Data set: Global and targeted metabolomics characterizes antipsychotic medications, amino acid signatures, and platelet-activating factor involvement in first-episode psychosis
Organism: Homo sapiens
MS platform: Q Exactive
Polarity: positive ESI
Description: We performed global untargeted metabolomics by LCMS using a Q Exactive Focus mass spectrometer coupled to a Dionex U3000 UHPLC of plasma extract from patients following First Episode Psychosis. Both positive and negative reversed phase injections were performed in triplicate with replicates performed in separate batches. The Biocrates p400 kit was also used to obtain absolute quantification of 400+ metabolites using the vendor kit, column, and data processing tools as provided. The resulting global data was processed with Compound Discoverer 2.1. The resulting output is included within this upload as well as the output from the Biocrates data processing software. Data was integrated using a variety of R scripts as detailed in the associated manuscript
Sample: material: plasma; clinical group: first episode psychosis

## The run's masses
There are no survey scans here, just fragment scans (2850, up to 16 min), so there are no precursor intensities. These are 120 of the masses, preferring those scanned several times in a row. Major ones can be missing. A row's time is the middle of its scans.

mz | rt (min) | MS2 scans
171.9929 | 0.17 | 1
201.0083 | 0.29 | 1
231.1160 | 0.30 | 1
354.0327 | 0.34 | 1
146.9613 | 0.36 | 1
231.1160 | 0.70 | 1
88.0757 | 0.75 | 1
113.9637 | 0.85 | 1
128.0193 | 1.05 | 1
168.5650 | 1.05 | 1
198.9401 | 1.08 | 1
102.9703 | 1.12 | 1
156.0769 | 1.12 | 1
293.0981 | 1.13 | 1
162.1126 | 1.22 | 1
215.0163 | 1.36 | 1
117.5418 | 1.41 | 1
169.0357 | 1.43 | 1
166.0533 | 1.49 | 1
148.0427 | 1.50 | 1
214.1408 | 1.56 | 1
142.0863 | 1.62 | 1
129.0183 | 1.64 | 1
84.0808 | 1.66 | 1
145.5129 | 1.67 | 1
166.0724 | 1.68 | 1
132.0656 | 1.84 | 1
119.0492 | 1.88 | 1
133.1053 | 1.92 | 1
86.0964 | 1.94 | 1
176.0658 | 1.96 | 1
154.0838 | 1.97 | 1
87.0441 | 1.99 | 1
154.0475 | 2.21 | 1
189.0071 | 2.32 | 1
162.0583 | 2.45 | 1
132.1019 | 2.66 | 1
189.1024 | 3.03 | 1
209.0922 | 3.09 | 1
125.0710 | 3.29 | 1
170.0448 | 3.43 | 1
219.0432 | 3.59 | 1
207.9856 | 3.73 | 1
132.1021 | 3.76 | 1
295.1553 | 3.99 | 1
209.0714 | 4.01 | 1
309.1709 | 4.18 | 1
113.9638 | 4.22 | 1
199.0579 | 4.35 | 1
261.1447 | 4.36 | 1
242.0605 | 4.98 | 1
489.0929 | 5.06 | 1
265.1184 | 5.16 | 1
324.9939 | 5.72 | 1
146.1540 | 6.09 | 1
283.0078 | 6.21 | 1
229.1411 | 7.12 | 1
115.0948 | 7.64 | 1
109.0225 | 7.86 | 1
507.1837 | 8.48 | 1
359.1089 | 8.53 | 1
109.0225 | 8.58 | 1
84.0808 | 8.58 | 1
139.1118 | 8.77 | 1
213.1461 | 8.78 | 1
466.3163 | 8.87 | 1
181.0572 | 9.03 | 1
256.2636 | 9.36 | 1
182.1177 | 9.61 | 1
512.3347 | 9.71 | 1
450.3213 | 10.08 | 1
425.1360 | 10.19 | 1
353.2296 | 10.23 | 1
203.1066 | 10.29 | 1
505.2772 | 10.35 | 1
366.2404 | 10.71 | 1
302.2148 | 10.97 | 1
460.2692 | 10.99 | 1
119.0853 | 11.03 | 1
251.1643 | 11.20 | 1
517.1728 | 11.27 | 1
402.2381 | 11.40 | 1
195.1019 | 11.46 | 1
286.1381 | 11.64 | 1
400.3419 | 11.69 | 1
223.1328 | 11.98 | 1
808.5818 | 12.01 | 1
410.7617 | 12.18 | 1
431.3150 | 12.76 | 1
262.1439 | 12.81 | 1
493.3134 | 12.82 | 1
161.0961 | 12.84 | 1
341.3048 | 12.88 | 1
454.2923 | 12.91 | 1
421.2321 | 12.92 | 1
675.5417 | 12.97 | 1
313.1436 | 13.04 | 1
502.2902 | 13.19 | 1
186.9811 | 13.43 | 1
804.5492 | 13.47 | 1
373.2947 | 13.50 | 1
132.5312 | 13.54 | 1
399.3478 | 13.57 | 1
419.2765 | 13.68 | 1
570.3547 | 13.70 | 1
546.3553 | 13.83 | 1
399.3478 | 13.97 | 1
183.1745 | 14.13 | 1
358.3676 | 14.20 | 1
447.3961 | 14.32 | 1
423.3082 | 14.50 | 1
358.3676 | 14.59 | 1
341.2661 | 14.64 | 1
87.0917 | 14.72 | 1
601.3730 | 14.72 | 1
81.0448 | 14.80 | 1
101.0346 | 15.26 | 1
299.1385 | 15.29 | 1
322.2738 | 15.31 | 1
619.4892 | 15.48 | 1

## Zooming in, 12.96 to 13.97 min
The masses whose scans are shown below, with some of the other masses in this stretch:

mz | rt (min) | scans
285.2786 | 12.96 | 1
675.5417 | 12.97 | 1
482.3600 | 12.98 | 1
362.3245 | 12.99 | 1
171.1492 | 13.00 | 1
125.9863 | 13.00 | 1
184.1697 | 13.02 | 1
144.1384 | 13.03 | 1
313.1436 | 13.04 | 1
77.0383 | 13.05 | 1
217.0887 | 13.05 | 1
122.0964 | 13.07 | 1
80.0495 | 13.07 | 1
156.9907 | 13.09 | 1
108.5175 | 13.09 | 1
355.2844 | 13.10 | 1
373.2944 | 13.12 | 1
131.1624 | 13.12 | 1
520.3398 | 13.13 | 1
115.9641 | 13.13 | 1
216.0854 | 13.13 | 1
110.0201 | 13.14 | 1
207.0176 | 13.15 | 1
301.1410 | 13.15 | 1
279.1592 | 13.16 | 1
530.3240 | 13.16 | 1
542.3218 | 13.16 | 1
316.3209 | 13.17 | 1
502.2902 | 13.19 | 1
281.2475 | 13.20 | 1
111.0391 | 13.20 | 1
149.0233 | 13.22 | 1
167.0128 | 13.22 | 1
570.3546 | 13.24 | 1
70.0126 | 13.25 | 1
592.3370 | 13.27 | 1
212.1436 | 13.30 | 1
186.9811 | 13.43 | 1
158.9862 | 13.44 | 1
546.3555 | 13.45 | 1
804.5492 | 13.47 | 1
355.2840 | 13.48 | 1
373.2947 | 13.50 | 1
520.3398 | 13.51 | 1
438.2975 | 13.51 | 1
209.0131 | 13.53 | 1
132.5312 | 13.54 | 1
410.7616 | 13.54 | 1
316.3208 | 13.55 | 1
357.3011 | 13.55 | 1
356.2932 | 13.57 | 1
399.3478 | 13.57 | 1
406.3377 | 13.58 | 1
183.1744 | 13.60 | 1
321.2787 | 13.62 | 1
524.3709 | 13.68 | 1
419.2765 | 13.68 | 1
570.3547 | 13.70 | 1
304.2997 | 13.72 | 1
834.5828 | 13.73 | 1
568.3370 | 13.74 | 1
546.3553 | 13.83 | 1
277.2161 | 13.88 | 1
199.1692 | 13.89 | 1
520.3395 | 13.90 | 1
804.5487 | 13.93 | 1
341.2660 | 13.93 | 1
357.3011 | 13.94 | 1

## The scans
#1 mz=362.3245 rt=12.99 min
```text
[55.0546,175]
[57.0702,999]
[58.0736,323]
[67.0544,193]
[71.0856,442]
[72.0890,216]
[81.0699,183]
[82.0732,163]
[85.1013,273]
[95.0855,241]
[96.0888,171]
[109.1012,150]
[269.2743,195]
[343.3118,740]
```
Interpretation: Small ions: 109.1012 C8H13+, 95.0855 C7H11+, 85.1013 C6H13+, 81.0699 C6H9+, 71.0856 C5H11+, 67.0544 C5H7+, 57.0702 C4H9+, 55.0546 C4H7+.

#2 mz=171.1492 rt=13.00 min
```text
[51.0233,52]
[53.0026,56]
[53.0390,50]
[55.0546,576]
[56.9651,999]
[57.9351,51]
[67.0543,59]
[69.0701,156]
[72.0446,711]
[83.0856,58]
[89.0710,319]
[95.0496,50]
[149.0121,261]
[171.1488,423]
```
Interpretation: Ion formula probably C9H19N2O+. Confidence 0.67.
Candidates for C9H18N2O [M+H]+, with the chance of each:
  3-Cyclohexyl-1,1-dimethylurea, CN(C)C(=O)NC1CCCCC1 0.44
  none of these 0.56
Peak formulas, by exact mass:
  51.0233 = C4H3+
  53.0026 = C3HO+
  53.0390 = C4H5+
  55.0546 = C4H7+
  67.0543 = C5H7+
  69.0701 = C5H9+
  72.0446 = C3H6NO+
  83.0856 = C6H11+
  89.0710 = C3H9N2O+
  171.1488 = precursor

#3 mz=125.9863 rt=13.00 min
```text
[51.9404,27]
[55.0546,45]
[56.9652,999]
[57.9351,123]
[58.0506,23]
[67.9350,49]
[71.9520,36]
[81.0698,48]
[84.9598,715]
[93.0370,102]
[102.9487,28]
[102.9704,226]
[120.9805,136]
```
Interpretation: Reads as inorganic or metal-containing ion. Confidence 0.80.

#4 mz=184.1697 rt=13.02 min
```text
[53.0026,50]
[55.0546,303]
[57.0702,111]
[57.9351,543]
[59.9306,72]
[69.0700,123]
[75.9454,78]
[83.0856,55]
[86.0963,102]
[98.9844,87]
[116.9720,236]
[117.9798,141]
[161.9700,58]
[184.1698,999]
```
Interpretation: Ion formula probably C11H22NO+.

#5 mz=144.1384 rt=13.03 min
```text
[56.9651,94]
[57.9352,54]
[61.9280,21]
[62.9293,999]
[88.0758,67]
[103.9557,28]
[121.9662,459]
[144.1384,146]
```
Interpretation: Ion formula C8H18NO+; adduct and structure open. This scan alone may not settle the call. Much of the strong signal is not assigned to this ion.

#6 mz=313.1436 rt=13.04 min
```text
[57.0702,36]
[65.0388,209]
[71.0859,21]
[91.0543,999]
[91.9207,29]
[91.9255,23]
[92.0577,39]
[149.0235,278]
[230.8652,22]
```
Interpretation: [M+H]+ of C19H20O4; probably Benzyl butyl phthalate, CCCCOC(=O)c1ccccc1C(=O)OCc1ccccc1 or a near isomer. Confidence 0.83. Likely class: Benzene and substituted derivatives.
Peak formulas, by exact mass:
  65.0388 = C5H5+
  91.0543 = C7H7+
  149.0235 = C8H5O3+

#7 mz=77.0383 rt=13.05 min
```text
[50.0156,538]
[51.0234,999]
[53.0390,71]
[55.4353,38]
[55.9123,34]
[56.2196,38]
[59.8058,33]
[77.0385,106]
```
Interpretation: Ion formula probably C6H5+. Confidence 0.67.
Peak formulas, by exact mass:
  50.0156 = C4H2+•
  51.0234 = C4H3+
  77.0385 = precursor

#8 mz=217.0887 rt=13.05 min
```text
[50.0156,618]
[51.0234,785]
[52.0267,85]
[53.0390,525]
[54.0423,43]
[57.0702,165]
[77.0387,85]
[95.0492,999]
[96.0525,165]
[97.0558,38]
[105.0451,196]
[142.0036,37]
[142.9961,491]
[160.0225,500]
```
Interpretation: Small ions: 95.0492 C6H7O+, 57.0702 C4H9+, 53.0390 C4H5+, 51.0234 C4H3+. Ranked ion formulas (unconfirmed): C10H17O3S+, score 0.13.

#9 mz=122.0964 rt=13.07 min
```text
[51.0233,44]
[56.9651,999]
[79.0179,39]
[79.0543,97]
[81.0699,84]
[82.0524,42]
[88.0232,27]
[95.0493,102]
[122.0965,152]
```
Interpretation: Ion formula probably C8H12N+. This spectrum alone may not be enough to confirm it. Much of the strong signal is not assigned to this ion.

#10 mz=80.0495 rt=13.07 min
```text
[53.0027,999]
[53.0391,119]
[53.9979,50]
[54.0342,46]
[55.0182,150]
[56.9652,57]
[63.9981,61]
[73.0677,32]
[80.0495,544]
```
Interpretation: Ion formula probably C5H6N+. This spectrum alone may not be enough to confirm it. Much of the strong signal is not assigned to this ion.

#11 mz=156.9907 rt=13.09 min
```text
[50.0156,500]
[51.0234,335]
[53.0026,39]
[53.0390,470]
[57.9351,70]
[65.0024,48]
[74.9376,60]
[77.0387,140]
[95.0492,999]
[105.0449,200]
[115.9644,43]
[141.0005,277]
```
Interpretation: No confident match or formula.

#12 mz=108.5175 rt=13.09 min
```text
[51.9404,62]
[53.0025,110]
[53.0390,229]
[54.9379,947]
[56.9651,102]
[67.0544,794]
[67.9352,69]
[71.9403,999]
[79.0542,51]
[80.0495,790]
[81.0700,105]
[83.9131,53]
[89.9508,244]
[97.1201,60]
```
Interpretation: Reads as inorganic or metal-containing ion. Confidence 0.80.

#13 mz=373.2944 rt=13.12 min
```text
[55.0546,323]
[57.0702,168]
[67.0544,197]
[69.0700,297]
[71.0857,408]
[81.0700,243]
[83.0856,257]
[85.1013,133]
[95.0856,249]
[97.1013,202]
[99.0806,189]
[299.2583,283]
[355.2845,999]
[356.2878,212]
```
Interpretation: Tentatively the lipid MG 18:1;O (C21H40O5, [M+H]+). Confidence 0.73.
Peak formulas, by exact mass:
  55.0546 = C4H7+
  57.0702 = C4H9+
  67.0544 = C5H7+
  69.0700 = C5H9+
  71.0857 = C5H11+
  81.0700 = C6H9+
  83.0856 = C6H11+
  85.1013 = C6H13+
  95.0856 = C7H11+
  97.1013 = C7H13+
  99.0806 = C6H11O+
  299.2583 = C18H35O3+
  355.2845 = C21H39O4+

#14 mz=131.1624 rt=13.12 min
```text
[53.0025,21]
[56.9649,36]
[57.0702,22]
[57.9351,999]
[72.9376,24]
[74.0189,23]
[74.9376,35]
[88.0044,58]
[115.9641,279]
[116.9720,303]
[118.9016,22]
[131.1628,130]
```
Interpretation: Reads as inorganic or metal-containing ion. Confidence 0.80.

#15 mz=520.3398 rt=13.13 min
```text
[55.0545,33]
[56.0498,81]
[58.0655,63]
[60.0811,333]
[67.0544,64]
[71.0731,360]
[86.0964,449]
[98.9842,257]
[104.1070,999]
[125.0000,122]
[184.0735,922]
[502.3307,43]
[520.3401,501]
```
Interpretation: Level 3: LPC 18:2 | C26H50NO7P | [M+H]+.
Peak formulas, by exact mass:
  56.0498 = C3H6N+
  58.0655 = C3H8N+
  60.0811 = C3H10N+
  67.0544 = C5H7+
  86.0964 = C5H12N+
  98.9842 = H4O4P+
  104.1070 = C5H14NO+
  125.0000 = C2H6O4P+
  184.0735 = C5H15NO4P+
  502.3307 = C26H49NO6P+
  520.3401 = precursor

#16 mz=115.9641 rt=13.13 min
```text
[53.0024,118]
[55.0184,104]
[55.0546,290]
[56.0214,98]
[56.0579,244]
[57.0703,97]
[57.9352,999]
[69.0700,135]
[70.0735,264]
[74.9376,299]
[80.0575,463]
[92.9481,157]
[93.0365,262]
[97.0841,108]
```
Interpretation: Probably not a sample metabolite as such: nickel adduct ion, NiC2H4NO+. Confidence 0.51.

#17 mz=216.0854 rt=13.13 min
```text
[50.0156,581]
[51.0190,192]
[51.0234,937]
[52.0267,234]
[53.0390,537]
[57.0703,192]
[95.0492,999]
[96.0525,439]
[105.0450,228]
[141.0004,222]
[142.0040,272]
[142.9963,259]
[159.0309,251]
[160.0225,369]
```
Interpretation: Mass differences fit C4H8 to 160.0225. Small ions: 105.0450 C6H5N2+, 95.0492 C6H7O+, 57.0703 C4H9+, 53.0390 C4H5+, 51.0234 C4H3+.

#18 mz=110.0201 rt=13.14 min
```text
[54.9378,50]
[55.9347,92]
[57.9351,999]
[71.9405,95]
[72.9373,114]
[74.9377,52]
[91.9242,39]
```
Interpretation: Reads as inorganic or metal-containing ion. Confidence 0.80.

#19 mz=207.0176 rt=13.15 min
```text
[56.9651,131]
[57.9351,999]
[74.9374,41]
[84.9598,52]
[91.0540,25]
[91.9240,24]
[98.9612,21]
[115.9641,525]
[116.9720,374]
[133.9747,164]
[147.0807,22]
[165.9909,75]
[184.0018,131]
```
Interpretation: Reads as inorganic or metal-containing ion. Confidence 0.80.

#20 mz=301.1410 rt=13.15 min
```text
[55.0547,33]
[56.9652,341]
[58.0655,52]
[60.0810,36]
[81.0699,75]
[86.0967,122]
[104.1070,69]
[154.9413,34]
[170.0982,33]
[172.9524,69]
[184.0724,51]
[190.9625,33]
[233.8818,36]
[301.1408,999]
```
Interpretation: Small ions: 104.1070 C5H14NO+, 86.0967 C5H12N+, 81.0699 C6H9+, 60.0810 C3H10N+, 58.0655 C3H8N+, 55.0547 C4H7+.

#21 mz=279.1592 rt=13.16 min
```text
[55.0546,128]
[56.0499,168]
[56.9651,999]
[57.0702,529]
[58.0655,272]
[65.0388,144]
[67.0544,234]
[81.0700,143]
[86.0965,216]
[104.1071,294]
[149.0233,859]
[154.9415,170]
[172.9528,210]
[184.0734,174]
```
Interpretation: Small ions: 104.1071 C5H14NO+, 86.0965 C5H12N+, 81.0700 C6H9+, 67.0544 C5H7+, 65.0388 C5H5+, 58.0655 C3H8N+, 57.0702 C4H9+, 56.0499 C3H6N+, 55.0546 C4H7+.

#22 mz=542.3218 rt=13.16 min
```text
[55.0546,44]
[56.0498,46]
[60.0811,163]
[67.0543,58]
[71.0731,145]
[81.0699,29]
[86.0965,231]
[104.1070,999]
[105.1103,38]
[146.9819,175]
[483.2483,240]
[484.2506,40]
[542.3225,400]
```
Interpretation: Appears at about the same time as scan 15, and together they fit one molecule, C26H50NO7P, as [M+H]+ there and [M+Na]+ here. That would make the ion C26H50NNaO7P+.
Peak formulas, by exact mass:
  55.0546 = C4H7+
  56.0498 = C3H6N+
  60.0811 = C3H10N+
  67.0543 = C5H7+
  86.0965 = C5H12N+
  104.1070 = C5H14NO+
  146.9819 = C2H5NaO4P+
  483.2483 = C23H41NaO7P+
  542.3225 = precursor

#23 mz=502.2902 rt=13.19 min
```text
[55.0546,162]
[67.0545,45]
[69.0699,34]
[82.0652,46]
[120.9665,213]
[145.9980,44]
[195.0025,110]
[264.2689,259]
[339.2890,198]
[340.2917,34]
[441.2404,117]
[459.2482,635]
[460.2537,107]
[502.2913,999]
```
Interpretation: C23H46NNaO7P+; most likely C23H46NO7P as [M+Na]+. No structure assigned. Confidence 0.98. Likely class: Glycerophospholipids.
Peak formulas, by exact mass:
  55.0546 = C4H7+
  67.0545 = C5H7+
  69.0699 = C5H9+
  82.0652 = C5H8N+
  145.9980 = C2H6NNaO3P+
  195.0025 = C3H9NaO6P+
  264.2689 = C18H34N+
  339.2890 = C21H39O3+
  459.2482 = C21H41NaO7P+
  502.2913 = precursor

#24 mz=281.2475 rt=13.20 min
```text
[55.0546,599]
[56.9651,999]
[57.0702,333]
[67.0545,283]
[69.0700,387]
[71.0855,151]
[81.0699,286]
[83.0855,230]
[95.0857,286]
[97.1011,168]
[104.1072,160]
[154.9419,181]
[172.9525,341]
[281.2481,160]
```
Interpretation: Ion formula C18H33O2+; adduct and structure open. Another ion of the same compound would help confirm this. Confidence 0.94.
Peak formulas, by exact mass:
  55.0546 = C4H7+
  57.0702 = C4H9+
  67.0545 = C5H7+
  69.0700 = C5H9+
  71.0855 = C5H11+
  81.0699 = C6H9+
  83.0855 = C6H11+
  95.0857 = C7H11+
  97.1011 = C7H13+
  281.2481 = precursor

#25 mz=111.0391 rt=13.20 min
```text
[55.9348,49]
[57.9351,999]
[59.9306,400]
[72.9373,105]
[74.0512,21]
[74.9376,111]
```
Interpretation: Reads as inorganic or metal-containing ion. Confidence 0.80.

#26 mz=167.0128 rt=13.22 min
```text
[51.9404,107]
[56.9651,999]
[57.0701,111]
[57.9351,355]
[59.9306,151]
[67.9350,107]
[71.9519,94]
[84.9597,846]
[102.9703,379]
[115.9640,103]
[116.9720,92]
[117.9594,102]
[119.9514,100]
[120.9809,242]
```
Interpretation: Reads as inorganic or metal-containing ion. Confidence 0.80.

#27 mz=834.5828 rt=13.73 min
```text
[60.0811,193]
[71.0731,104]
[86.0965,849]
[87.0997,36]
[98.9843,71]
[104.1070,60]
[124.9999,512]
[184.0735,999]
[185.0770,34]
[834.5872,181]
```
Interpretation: Tentatively the lipid PC 36:2;O3 (C44H84NO11P, [M+H]+). Confidence 0.53.
Peak formulas, by exact mass:
  60.0811 = C3H10N+
  86.0965 = C5H12N+
  98.9843 = H4O4P+
  104.1070 = C5H14NO+
  124.9999 = C2H6O4P+
  184.0735 = C5H15NO4P+
  834.5872 = precursor

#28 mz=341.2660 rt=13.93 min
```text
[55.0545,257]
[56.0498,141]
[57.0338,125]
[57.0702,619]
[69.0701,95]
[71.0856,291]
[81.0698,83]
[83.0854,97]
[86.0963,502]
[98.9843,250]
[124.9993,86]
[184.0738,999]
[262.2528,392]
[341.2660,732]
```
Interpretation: Small ions: 86.0963 C5H12N+, 83.0854 C6H11+, 81.0698 C6H9+, 71.0856 C5H11+, 69.0701 C5H9+, 57.0702 C4H9+, 57.0338 C3H5O+, 56.0498 C3H6N+, 55.0545 C4H7+.

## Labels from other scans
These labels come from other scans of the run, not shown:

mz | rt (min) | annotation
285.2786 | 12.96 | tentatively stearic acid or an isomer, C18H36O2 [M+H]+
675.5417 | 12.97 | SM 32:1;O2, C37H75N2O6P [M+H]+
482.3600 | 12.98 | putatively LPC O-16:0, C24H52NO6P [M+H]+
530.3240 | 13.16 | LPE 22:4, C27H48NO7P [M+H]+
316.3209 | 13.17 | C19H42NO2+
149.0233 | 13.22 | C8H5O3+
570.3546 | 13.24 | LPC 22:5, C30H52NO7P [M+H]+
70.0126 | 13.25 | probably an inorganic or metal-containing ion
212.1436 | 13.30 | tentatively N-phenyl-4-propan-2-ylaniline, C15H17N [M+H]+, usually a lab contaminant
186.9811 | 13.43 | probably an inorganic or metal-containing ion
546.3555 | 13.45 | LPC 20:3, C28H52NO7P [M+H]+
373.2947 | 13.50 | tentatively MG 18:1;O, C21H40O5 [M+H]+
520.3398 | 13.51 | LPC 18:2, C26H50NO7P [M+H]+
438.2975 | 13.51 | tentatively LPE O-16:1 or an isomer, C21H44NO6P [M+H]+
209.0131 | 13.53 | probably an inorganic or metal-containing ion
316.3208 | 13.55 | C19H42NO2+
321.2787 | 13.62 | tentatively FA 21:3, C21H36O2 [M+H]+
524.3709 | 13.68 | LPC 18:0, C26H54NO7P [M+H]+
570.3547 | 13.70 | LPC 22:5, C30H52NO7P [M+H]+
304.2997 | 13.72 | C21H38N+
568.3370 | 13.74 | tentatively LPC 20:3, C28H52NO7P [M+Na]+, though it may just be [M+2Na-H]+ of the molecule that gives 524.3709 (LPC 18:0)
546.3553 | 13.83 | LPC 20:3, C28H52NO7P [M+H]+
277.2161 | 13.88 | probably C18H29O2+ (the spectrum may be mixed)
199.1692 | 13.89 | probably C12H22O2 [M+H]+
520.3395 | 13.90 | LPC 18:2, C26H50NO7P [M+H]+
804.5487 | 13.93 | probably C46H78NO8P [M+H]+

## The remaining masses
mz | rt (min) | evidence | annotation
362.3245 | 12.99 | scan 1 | no label
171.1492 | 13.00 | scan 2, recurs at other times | tentatively C9H19N2O+ (perhaps background, or a peak's tail)
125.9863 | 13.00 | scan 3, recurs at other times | probably an inorganic or metal-containing ion (perhaps background, or a peak's tail)
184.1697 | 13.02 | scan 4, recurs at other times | tentatively C11H22NO+ (perhaps background, or a peak's tail)
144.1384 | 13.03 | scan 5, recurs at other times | probably C8H18NO+ (the spectrum may be mixed) (perhaps background, or a peak's tail)
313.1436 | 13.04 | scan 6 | likely Benzyl butyl phthalate or an isomer, C19H20O4 [M+H]+, usually a lab contaminant
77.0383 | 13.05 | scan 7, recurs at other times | tentatively C6H5+ (perhaps background, or a peak's tail)
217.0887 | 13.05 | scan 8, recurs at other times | no label (perhaps background, or a peak's tail)
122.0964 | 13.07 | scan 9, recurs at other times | tentatively C8H12N+ (the spectrum may be mixed) (perhaps background, or a peak's tail)
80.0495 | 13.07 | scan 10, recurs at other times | tentatively C5H6N+ (the spectrum may be mixed) (perhaps background, or a peak's tail)
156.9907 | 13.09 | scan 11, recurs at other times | no label (perhaps background, or a peak's tail)
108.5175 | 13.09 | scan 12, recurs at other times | probably an inorganic or metal-containing ion (perhaps background, or a peak's tail)
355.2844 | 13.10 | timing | probably [M+H-H2O]+ of the molecule that gives 373.2944 (tentatively MG 18:1;O)
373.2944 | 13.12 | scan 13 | tentatively MG 18:1;O, C21H40O5 [M+H]+
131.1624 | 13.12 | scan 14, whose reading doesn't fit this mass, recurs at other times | no label (perhaps background, or a peak's tail)
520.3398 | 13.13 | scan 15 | LPC 18:2, C26H50NO7P [M+H]+
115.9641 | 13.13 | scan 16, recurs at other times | probably a nickel adduct ion (perhaps background, or a peak's tail)
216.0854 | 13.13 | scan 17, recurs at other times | no label (perhaps background, or a peak's tail)
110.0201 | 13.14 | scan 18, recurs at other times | probably an inorganic or metal-containing ion (perhaps background, or a peak's tail)
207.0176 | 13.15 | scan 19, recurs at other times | probably an inorganic or metal-containing ion (perhaps background, or a peak's tail)
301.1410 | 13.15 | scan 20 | no label
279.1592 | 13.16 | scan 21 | no label
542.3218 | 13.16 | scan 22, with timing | probably [M+Na]+ of the molecule that gives 520.3398 (LPC 18:2)
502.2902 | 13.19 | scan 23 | probably C23H46NO7P [M+Na]+
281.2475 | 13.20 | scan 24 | probably C18H33O2+
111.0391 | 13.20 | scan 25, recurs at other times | probably an inorganic or metal-containing ion (perhaps background, or a peak's tail)
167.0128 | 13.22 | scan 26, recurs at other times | probably an inorganic or metal-containing ion (perhaps background, or a peak's tail)
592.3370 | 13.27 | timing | probably [M+Na]+ of the molecule that gives 570.3546 (LPC 22:5)
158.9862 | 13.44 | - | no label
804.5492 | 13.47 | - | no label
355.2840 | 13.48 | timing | probably [M+H-H2O]+ of the molecule that gives 373.2947 (tentatively MG 18:1;O)
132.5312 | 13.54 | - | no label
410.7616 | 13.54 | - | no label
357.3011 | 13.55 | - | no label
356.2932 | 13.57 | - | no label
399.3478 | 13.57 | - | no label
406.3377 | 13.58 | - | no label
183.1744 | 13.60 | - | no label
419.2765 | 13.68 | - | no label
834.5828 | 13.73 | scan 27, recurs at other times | tentatively PC 36:2;O3, C44H84NO11P [M+H]+ (perhaps background, or a peak's tail)
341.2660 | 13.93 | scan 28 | no label
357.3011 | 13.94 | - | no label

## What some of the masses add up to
- At 13.12 min, 2 masses probably come from one molecule, tentatively MG 18:1;O (C21H40O5): 373.2944 [M+H]+ and 355.2844 [M+H-H2O]+.
- At 13.13 min, 2 masses probably come from one molecule, LPC 18:2 (C26H50NO7P): 520.3398 [M+H]+ and 542.3218 [M+Na]+.
- At 13.24 min, 2 masses probably come from one molecule, LPC 22:5 (C30H52NO7P): 570.3546 [M+H]+ and 592.3370 [M+Na]+.
- At 13.50 min, 2 masses probably come from one molecule, tentatively MG 18:1;O (C21H40O5): 373.2947 [M+H]+ and 355.2840 [M+H-H2O]+.